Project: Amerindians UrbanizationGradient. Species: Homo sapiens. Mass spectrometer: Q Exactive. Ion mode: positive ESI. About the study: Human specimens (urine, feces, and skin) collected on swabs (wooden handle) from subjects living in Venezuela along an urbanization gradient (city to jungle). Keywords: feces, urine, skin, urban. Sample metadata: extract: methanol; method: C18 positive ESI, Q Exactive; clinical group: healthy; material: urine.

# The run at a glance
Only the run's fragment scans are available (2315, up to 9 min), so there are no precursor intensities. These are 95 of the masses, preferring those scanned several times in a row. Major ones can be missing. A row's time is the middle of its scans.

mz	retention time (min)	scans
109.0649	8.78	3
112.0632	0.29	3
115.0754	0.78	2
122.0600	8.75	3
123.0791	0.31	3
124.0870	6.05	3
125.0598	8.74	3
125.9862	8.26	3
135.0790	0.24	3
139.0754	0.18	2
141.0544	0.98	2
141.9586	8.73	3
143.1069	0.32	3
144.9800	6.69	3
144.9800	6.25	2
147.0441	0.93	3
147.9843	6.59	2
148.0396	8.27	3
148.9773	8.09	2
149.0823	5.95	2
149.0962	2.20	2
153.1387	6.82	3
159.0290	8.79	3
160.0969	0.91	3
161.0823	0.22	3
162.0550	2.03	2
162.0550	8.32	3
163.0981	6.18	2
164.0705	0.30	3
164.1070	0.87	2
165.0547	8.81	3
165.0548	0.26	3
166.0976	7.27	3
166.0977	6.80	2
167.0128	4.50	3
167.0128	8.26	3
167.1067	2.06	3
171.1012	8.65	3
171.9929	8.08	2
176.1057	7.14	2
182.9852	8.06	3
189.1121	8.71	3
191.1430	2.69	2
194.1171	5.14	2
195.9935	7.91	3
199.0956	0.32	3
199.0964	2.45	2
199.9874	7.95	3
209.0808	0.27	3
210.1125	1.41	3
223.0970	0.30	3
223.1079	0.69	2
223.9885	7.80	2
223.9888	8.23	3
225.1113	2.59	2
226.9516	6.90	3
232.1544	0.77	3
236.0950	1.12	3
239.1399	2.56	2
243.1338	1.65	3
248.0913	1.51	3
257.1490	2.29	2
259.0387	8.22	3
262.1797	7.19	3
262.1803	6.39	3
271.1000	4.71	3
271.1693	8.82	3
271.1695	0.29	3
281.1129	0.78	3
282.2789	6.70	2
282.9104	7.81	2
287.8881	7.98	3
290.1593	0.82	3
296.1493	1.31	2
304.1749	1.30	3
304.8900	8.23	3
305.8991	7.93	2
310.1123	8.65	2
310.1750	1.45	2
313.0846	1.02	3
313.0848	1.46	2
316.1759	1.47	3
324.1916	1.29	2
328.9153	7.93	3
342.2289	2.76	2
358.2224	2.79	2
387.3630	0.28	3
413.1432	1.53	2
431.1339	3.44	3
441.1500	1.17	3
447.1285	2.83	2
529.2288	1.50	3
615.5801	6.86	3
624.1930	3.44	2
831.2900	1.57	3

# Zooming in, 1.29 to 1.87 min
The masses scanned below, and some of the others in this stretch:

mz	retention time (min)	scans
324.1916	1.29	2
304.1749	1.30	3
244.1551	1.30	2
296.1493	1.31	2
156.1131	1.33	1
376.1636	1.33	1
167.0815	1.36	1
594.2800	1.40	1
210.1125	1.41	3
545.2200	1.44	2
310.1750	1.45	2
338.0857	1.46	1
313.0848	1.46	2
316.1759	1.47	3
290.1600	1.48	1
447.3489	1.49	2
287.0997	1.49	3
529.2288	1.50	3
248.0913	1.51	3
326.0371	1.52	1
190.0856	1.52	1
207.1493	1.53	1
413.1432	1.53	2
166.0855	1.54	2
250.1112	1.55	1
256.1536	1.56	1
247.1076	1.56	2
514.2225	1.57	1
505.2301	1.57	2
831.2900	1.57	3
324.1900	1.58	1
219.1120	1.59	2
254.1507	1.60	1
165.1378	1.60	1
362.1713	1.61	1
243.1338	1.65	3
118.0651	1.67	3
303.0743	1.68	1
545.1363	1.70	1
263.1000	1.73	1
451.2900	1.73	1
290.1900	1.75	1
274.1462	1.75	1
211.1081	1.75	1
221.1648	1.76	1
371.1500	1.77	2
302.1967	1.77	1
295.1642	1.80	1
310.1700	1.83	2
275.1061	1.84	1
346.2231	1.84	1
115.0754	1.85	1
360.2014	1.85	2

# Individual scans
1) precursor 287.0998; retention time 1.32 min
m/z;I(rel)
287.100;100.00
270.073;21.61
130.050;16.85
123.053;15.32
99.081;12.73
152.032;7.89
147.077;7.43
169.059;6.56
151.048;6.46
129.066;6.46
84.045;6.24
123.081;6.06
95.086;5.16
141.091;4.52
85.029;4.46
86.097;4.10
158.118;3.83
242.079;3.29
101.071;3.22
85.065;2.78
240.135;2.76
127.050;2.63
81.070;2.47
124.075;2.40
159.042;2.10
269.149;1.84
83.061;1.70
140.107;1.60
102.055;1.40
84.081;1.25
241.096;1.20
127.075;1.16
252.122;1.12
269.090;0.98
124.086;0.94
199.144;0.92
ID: [M+Na]+ of C13H16N2O4; best candidate, uncertain: Phenylacetylglutamine, NC(=O)CCC(NC(=O)Cc1ccccc1)C(=O)O.
Candidates for C13H16N2O4 [M+Na]+, with the chance of each:
Phenylacetylglutamine, NC(=O)CCC(NC(=O)Cc1ccccc1)C(=O)O, p=65%
none of these, p=35%
Assigned peaks:
m/z 81.070 C6H9+
m/z 83.061 C4H7N2+
m/z 84.045 C4H6NO+
m/z 84.081 C5H10N+
m/z 85.029 C4H5O2+
m/z 85.065 C5H9O+
m/z 86.097 C5H12N+
m/z 95.086 C7H11+
m/z 99.081 C6H11O+
m/z 101.071 C4H9N2O+
m/z 102.055 C4H8NO2+
m/z 123.053 C4H8N2NaO+
m/z 123.081 C8H11O+
m/z 124.075 C7H10NO+
m/z 127.050 C5H7N2O2+
m/z 127.075 C7H11O2+
m/z 129.066 C5H9N2O2+
m/z 130.050 C5H8NO3+
m/z 140.107 C8H14NO+
m/z 141.091 C8H13O2+
m/z 147.077 C5H11N2O3+
m/z 151.048 C5H8N2NaO2+
m/z 152.032 C5H7NNaO3+
m/z 159.042 C8H8NaO2+
m/z 169.059 C5H10N2NaO3+
m/z 241.096 C12H14N2NaO2+
m/z 242.079 C12H13NNaO3+
m/z 269.090 C13H14N2NaO3+
m/z 270.073 C13H13NNaO4+
m/z 287.100 C13H16N2NaO4+ (precursor)

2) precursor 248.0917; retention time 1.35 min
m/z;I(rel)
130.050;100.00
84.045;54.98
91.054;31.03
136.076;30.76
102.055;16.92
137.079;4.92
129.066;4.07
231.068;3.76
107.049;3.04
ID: Composition C13H14NO4+; not identified further. Class: Carboxylic acids and derivatives.
Assigned peaks:
m/z 84.045 C4H6NO+
m/z 91.054 C7H7+
m/z 102.055 C4H8NO2+
m/z 130.050 C5H8NO3+
m/z 136.076 C8H10NO+

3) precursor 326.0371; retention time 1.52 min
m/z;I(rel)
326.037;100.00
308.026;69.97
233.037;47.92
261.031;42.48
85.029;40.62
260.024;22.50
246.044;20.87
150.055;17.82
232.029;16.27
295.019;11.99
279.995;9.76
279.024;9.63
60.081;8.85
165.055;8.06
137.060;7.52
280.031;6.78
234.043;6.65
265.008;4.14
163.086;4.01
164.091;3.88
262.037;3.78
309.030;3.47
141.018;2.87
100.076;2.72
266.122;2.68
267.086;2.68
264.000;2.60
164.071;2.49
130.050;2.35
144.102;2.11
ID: [M+H]+ of C11H11N5O3S2, probably Urothion, CSc1c(C(O)CO)sc2nc3nc(N)[nH]c(=O)c3nc12.
Candidates for C11H11N5O3S2 [M+H]+, with the chance of each:
Urothion, CSc1c(C(O)CO)sc2nc3nc(N)[nH]c(=O)c3nc12, p=76%
none of these, p=24%
Assigned peaks:
m/z 85.029 C4H5O2+
m/z 137.060 C8H9O2+
m/z 150.055 C8H8NO2+
m/z 163.086 C9H11N2O+
m/z 232.029 C9H6N5OS+
m/z 233.037 C9H7N5OS+•
m/z 246.044 C10H8N5OS+
m/z 260.024 C10H6N5O2S+
m/z 261.031 C10H7N5O2S+•
m/z 279.024 C10H9N5OS2+•
m/z 279.995 C9H6N5O2S2+
m/z 280.031 C10H10N5OS2+
m/z 295.019 C10H9N5O2S2+•
m/z 308.026 C11H10N5O2S2+
m/z 326.037 C11H12N5O3S2+ (precursor)

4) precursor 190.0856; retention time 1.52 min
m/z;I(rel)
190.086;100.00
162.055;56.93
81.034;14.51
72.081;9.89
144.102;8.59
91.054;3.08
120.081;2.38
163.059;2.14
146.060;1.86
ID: Tentative composition C11H12NO2+.
Assigned peaks:
m/z 81.034 C5H5O+
m/z 91.054 C7H7+
m/z 120.081 C8H10N+
m/z 162.055 C9H8NO2+
m/z 190.086 C11H12NO2+ (precursor)

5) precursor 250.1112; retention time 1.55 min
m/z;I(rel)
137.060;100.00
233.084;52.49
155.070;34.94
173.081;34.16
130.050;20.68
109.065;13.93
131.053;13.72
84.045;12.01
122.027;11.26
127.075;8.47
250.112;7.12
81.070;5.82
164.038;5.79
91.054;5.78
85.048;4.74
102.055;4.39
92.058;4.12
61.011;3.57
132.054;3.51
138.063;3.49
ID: Composition C10H20NO4S+; not identified further.
Assigned peaks:
m/z 81.070 C6H9+
m/z 91.054 C7H7+
m/z 109.065 C7H9O+
m/z 127.075 C7H11O2+
m/z 131.053 C6H11OS+
m/z 137.060 C8H9O2+
m/z 155.070 C8H11O3+
m/z 164.038 C5H10NO3S+
m/z 173.081 C8H13O4+
m/z 233.084 C10H17O4S+
m/z 250.112 C10H20NO4S+ (precursor)

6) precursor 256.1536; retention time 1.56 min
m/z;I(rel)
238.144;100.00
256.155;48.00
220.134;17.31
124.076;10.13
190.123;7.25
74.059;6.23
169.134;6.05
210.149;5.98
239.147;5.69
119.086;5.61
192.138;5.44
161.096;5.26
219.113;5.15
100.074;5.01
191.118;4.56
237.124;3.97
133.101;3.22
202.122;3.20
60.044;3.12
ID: Likely formula C13H21NO4 ([M+H]+, ion C13H22NO4+).
Assigned peaks:
m/z 74.059 C3H8NO+
m/z 119.086 C9H11+
m/z 124.076 C7H10NO+
m/z 161.096 C11H13O+
m/z 190.123 C12H16NO+
m/z 192.138 C12H18NO+
m/z 210.149 C12H20NO2+
m/z 220.134 C13H18NO2+
m/z 238.144 C13H20NO3+
m/z 256.155 C13H22NO4+ (precursor)

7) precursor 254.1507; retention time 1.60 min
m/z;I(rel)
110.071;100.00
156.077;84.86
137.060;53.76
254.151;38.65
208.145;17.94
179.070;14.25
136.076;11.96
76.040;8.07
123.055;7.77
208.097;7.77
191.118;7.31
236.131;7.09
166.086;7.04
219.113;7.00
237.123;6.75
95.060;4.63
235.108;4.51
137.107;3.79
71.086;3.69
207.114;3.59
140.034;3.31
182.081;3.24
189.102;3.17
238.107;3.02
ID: Level 3: C12H19N3O3 | [M+H]+ | CCCCCC(=O)NC(Cc1c[nH]cn1)C(=O)O or isomer.
Assigned peaks:
m/z 71.086 C5H11+
m/z 76.040 C2H6NO2+
m/z 95.060 C5H7N2+
m/z 110.071 C5H8N3+
m/z 136.076 C8H10NO+
m/z 137.060 C8H9O2+
m/z 156.077 C6H10N3O2+
m/z 166.086 C9H12NO2+
m/z 179.070 C10H11O3+
m/z 208.097 C11H14NO3+
m/z 208.145 C11H18N3O+
m/z 254.151 C12H20N3O3+ (precursor)

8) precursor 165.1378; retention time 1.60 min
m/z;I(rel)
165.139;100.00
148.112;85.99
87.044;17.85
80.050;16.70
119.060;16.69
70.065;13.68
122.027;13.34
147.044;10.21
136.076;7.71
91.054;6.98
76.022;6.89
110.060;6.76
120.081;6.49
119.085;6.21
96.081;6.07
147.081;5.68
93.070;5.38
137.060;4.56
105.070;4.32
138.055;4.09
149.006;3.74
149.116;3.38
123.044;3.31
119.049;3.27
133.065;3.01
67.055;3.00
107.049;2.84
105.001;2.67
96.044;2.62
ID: Tentative composition C10H17N2+. The call may need more than this one scan.
Assigned peaks:
m/z 70.065 C4H8N+
m/z 80.050 C5H6N+
m/z 91.054 C7H7+
m/z 93.070 C7H9+
m/z 96.081 C6H10N+
m/z 105.070 C8H9+
m/z 119.085 C9H11+
m/z 120.081 C8H10N+
m/z 148.112 C10H14N+
m/z 165.139 C10H17N2+ (precursor)

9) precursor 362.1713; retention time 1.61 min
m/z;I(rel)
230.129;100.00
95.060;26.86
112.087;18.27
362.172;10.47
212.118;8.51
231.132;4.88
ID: Tentative composition C18H24N3O5+. This scan alone may not settle the call.
Assigned peaks:
m/z 95.060 C5H7N2+
m/z 112.087 C5H10N3+
m/z 212.118 C13H14N3+
m/z 230.129 C13H16N3O+
m/z 362.172 C18H24N3O5+ (precursor)

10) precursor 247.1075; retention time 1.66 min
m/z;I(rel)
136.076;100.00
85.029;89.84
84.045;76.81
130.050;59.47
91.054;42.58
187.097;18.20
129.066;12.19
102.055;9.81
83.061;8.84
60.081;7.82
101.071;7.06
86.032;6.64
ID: Phenylacetylglutamine, NC(=O)CCC(NC(=O)Cc1ccccc1)C(=O)O; C13H16N2O4, [M+H-H2O]+. No standard was run.
Candidates, with the chance of each:
Phenylacetylglutamine, NC(=O)CCC(NC(=O)Cc1ccccc1)C(=O)O as [M+H-H2O]+, p=90%
Antineoplaston A10, O=C1CCC(NC(=O)Cc2ccccc2)C(=O)N1 as [M+H]+, p=7%
none of these, p=3%
Assigned peaks:
m/z 60.081 C3H10N+
m/z 83.061 C4H7N2+
m/z 84.045 C4H6NO+
m/z 85.029 C4H5O2+
m/z 91.054 C7H7+ benzyl/tropylium
m/z 101.071 C4H9N2O+
m/z 102.055 C4H8NO2+
m/z 129.066 C5H9N2O2+
m/z 130.050 C5H8NO3+
m/z 136.076 C8H10NO+

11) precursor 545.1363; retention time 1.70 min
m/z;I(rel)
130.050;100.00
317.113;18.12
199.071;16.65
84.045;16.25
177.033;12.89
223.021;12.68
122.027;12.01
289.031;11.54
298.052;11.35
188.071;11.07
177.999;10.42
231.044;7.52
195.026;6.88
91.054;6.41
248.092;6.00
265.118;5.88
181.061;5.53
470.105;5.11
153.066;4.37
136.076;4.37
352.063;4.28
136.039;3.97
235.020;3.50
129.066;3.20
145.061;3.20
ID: Likely formula C21H28N4O9S2 ([M+H]+, ion C21H29N4O9S2+).
Candidates for C21H28N4O9S2 [M+H]+, with the chance of each:
NC(CSSCC(NC(=O)CCC(NC(=O)Cc1ccccc1)C(=O)O)C(=O)NCC(=O)O)C(=O)O (in silico), p=20%
none of these, p=80%
Assigned peaks:
m/z 84.045 C4H6NO+
m/z 91.054 C7H7+
m/z 122.027 C3H8NO2S+
m/z 130.050 C5H8NO3+
m/z 136.076 C8H10NO+
m/z 153.066 C7H9N2O2+
m/z 181.061 C8H9N2O3+
m/z 188.071 C11H10NO2+
m/z 199.071 C8H11N2O4+
m/z 248.092 C13H14NO4+
m/z 265.118 C13H17N2O4+
m/z 470.105 C19H24N3O7S2+

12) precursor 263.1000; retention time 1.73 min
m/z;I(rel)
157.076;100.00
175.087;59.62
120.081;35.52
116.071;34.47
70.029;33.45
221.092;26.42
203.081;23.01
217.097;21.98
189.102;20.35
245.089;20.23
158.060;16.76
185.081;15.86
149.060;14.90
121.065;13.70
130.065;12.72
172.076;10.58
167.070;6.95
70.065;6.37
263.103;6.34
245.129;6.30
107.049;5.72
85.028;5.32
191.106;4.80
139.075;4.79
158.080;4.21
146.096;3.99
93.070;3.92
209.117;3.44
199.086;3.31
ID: Likely formula C13H14N2O4 ([M+H]+, ion C13H15N2O4+).
Assigned peaks:
m/z 70.029 C3H4NO+
m/z 70.065 C4H8N+
m/z 85.028 C4H5O2+
m/z 107.049 C7H7O+
m/z 116.071 C5H10NO2+
m/z 120.081 C8H10N+
m/z 121.065 C8H9O+
m/z 130.065 C9H8N+
m/z 139.075 C8H11O2+
m/z 149.060 C9H9O2+
m/z 157.076 C10H9N2+
m/z 158.060 C10H8NO+
m/z 167.070 C9H11O3+
m/z 172.076 C11H10NO+
m/z 175.087 C10H11N2O+
m/z 185.081 C9H13O4+
m/z 189.102 C11H13N2O+
m/z 203.081 C11H11N2O2+
m/z 217.097 C12H13N2O2+
m/z 221.092 C11H13N2O3+
m/z 263.103 C13H15N2O4+ (precursor)

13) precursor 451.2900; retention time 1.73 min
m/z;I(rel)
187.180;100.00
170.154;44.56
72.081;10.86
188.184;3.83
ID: Fragments with one fitting formula: 170.154 C10H20NO+, 72.081 C4H10N+.

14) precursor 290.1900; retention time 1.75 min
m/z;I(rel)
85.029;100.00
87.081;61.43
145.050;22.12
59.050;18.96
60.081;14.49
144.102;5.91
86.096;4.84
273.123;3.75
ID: Fragments with one fitting formula: 144.102 C7H14NO2+, 87.081 C5H11O+, 85.029 C4H5O2+, 60.081 C3H10N+, 59.050 C3H7O+. Often a marker: 85.029 (the acylcarnitine marker); isomers are possible.

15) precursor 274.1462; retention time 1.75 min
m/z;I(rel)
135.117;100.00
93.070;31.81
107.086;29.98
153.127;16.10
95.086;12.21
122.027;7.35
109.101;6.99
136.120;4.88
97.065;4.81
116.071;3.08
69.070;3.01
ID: Composition C13H24NO3S+; not identified further.
Assigned peaks:
m/z 93.070 C7H9+
m/z 95.086 C7H11+
m/z 97.065 C6H9O+
m/z 107.086 C8H11+
m/z 109.101 C8H13+
m/z 122.027 C3H8NO2S+
m/z 135.117 C10H15+
m/z 153.127 C10H17O+

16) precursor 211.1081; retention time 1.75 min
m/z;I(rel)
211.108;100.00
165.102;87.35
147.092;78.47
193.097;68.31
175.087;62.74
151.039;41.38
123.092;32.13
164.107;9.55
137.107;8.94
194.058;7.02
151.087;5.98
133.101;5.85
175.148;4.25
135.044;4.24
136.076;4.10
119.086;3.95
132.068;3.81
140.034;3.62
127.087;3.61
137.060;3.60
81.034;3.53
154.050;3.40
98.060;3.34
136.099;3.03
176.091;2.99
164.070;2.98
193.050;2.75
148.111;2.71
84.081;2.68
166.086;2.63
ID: Likely formula C10H14N2O3 ([M+H]+, ion C10H15N2O3+).
Assigned peaks:
m/z 81.034 C5H5O+
m/z 119.086 C9H11+
m/z 123.092 C7H11N2+
m/z 127.087 C6H11N2O+
m/z 135.044 C8H7O2+
m/z 136.076 C8H10NO+
m/z 137.060 C8H9O2+
m/z 137.107 C8H13N2+
m/z 140.034 C6H6NO3+
m/z 147.092 C9H11N2+
m/z 151.039 C8H7O3+
m/z 151.087 C8H11N2O+
m/z 165.102 C9H13N2O+
m/z 175.087 C10H11N2O+
m/z 193.097 C10H13N2O2+
m/z 211.108 C10H15N2O3+ (precursor)

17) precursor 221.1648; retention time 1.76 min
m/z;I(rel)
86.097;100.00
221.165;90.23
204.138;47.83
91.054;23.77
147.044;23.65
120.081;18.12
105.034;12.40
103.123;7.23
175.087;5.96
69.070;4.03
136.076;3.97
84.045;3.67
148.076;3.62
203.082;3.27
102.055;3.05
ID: Likely formula C13H20N2O ([M+H]+, ion C13H21N2O+).
Candidates for C13H20N2O [M+H]+, with the chance of each:
N-(5-aminopentyl)-2-phenylacetamide, NCCCCCNC(=O)Cc1ccccc1 (in silico), p=23%
none of these, p=77%
Assigned peaks:
m/z 69.070 C5H9+
m/z 86.097 C5H12N+
m/z 91.054 C7H7+
m/z 103.123 C5H15N2+
m/z 105.034 C7H5O+
m/z 120.081 C8H10N+
m/z 204.138 C13H18NO+
m/z 221.165 C13H21N2O+ (precursor)

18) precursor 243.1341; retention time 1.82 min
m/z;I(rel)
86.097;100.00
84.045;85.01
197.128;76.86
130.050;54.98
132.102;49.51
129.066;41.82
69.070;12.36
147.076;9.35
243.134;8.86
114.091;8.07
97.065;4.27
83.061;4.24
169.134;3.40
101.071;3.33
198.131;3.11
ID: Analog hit: Pyroglutamylvaline | CC(C)C(NC(=O)C1CCC(=O)N1)C(=O)O | [M+H]+ | delta +14.0157 | +CH2. So [M+H]+ of C11H18N2O4. The scaffold is a hypothesis.
Assigned peaks:
m/z 69.070 C5H9+
m/z 84.045 C4H6NO+
m/z 86.097 C5H12N+
m/z 114.091 C6H12NO+
m/z 129.066 C5H9N2O2+
m/z 132.102 C6H14NO2+
m/z 169.134 C9H17N2O+
m/z 197.128 C10H17N2O2+
m/z 243.134 C11H19N2O4+ (precursor)

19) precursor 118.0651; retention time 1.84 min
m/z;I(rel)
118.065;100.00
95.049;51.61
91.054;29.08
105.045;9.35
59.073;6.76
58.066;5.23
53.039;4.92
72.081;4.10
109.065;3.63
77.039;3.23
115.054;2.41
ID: Composition C8H8N+; not identified further.

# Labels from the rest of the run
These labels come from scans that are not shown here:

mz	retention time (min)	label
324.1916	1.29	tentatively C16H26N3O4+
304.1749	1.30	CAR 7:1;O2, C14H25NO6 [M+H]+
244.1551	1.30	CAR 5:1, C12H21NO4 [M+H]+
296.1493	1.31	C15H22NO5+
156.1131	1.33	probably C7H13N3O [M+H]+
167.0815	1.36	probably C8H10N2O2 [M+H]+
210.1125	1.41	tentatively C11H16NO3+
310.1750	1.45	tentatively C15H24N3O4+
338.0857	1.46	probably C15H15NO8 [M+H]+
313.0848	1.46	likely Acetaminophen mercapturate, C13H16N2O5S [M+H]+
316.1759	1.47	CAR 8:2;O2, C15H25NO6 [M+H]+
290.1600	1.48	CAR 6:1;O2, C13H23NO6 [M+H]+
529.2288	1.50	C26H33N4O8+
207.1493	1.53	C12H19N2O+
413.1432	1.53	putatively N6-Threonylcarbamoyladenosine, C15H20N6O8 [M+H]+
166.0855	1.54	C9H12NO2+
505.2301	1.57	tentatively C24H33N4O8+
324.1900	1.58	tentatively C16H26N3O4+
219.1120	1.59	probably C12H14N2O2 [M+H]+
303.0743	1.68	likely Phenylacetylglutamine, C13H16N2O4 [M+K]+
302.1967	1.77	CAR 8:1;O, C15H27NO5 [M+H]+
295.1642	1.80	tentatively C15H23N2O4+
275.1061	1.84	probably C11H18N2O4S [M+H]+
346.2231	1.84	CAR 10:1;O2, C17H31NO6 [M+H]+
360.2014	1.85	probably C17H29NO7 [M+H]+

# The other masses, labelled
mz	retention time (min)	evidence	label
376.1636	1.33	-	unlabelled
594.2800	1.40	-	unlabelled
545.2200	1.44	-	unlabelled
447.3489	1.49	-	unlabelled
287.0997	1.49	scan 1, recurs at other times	tentatively Phenylacetylglutamine, C13H16N2O4 [M+Na]+ (perhaps background, or a peak's tail)
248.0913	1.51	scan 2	C13H14NO4+
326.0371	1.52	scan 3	likely Urothion, C11H11N5O3S2 [M+H]+
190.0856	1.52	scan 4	tentatively C11H12NO2+
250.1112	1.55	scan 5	C10H20NO4S+
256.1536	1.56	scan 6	probably C13H21NO4 [M+H]+
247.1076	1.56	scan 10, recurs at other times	Phenylacetylglutamine, C13H16N2O4 [M+H-H2O]+ (perhaps background, or a peak's tail)
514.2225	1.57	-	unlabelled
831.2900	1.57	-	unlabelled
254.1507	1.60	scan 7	tentatively CCCCCC(=O)NC(Cc1c[nH]cn1)C(=O)O or an isomer, C12H19N3O3 [M+H]+
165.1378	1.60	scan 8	tentatively C10H17N2+
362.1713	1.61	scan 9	tentatively C18H24N3O5+
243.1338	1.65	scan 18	probably C11H18N2O4 [M+H]+
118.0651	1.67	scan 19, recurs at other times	probably C8H8N+ (perhaps background, or a peak's tail)
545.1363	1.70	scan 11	probably C21H28N4O9S2 [M+H]+
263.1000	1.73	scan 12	probably C13H14N2O4 [M+H]+
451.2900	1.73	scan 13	unlabelled
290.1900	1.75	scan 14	unlabelled
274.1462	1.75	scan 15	C13H24NO3S+
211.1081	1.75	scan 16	probably C10H14N2O3 [M+H]+
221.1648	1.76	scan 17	probably C13H20N2O [M+H]+
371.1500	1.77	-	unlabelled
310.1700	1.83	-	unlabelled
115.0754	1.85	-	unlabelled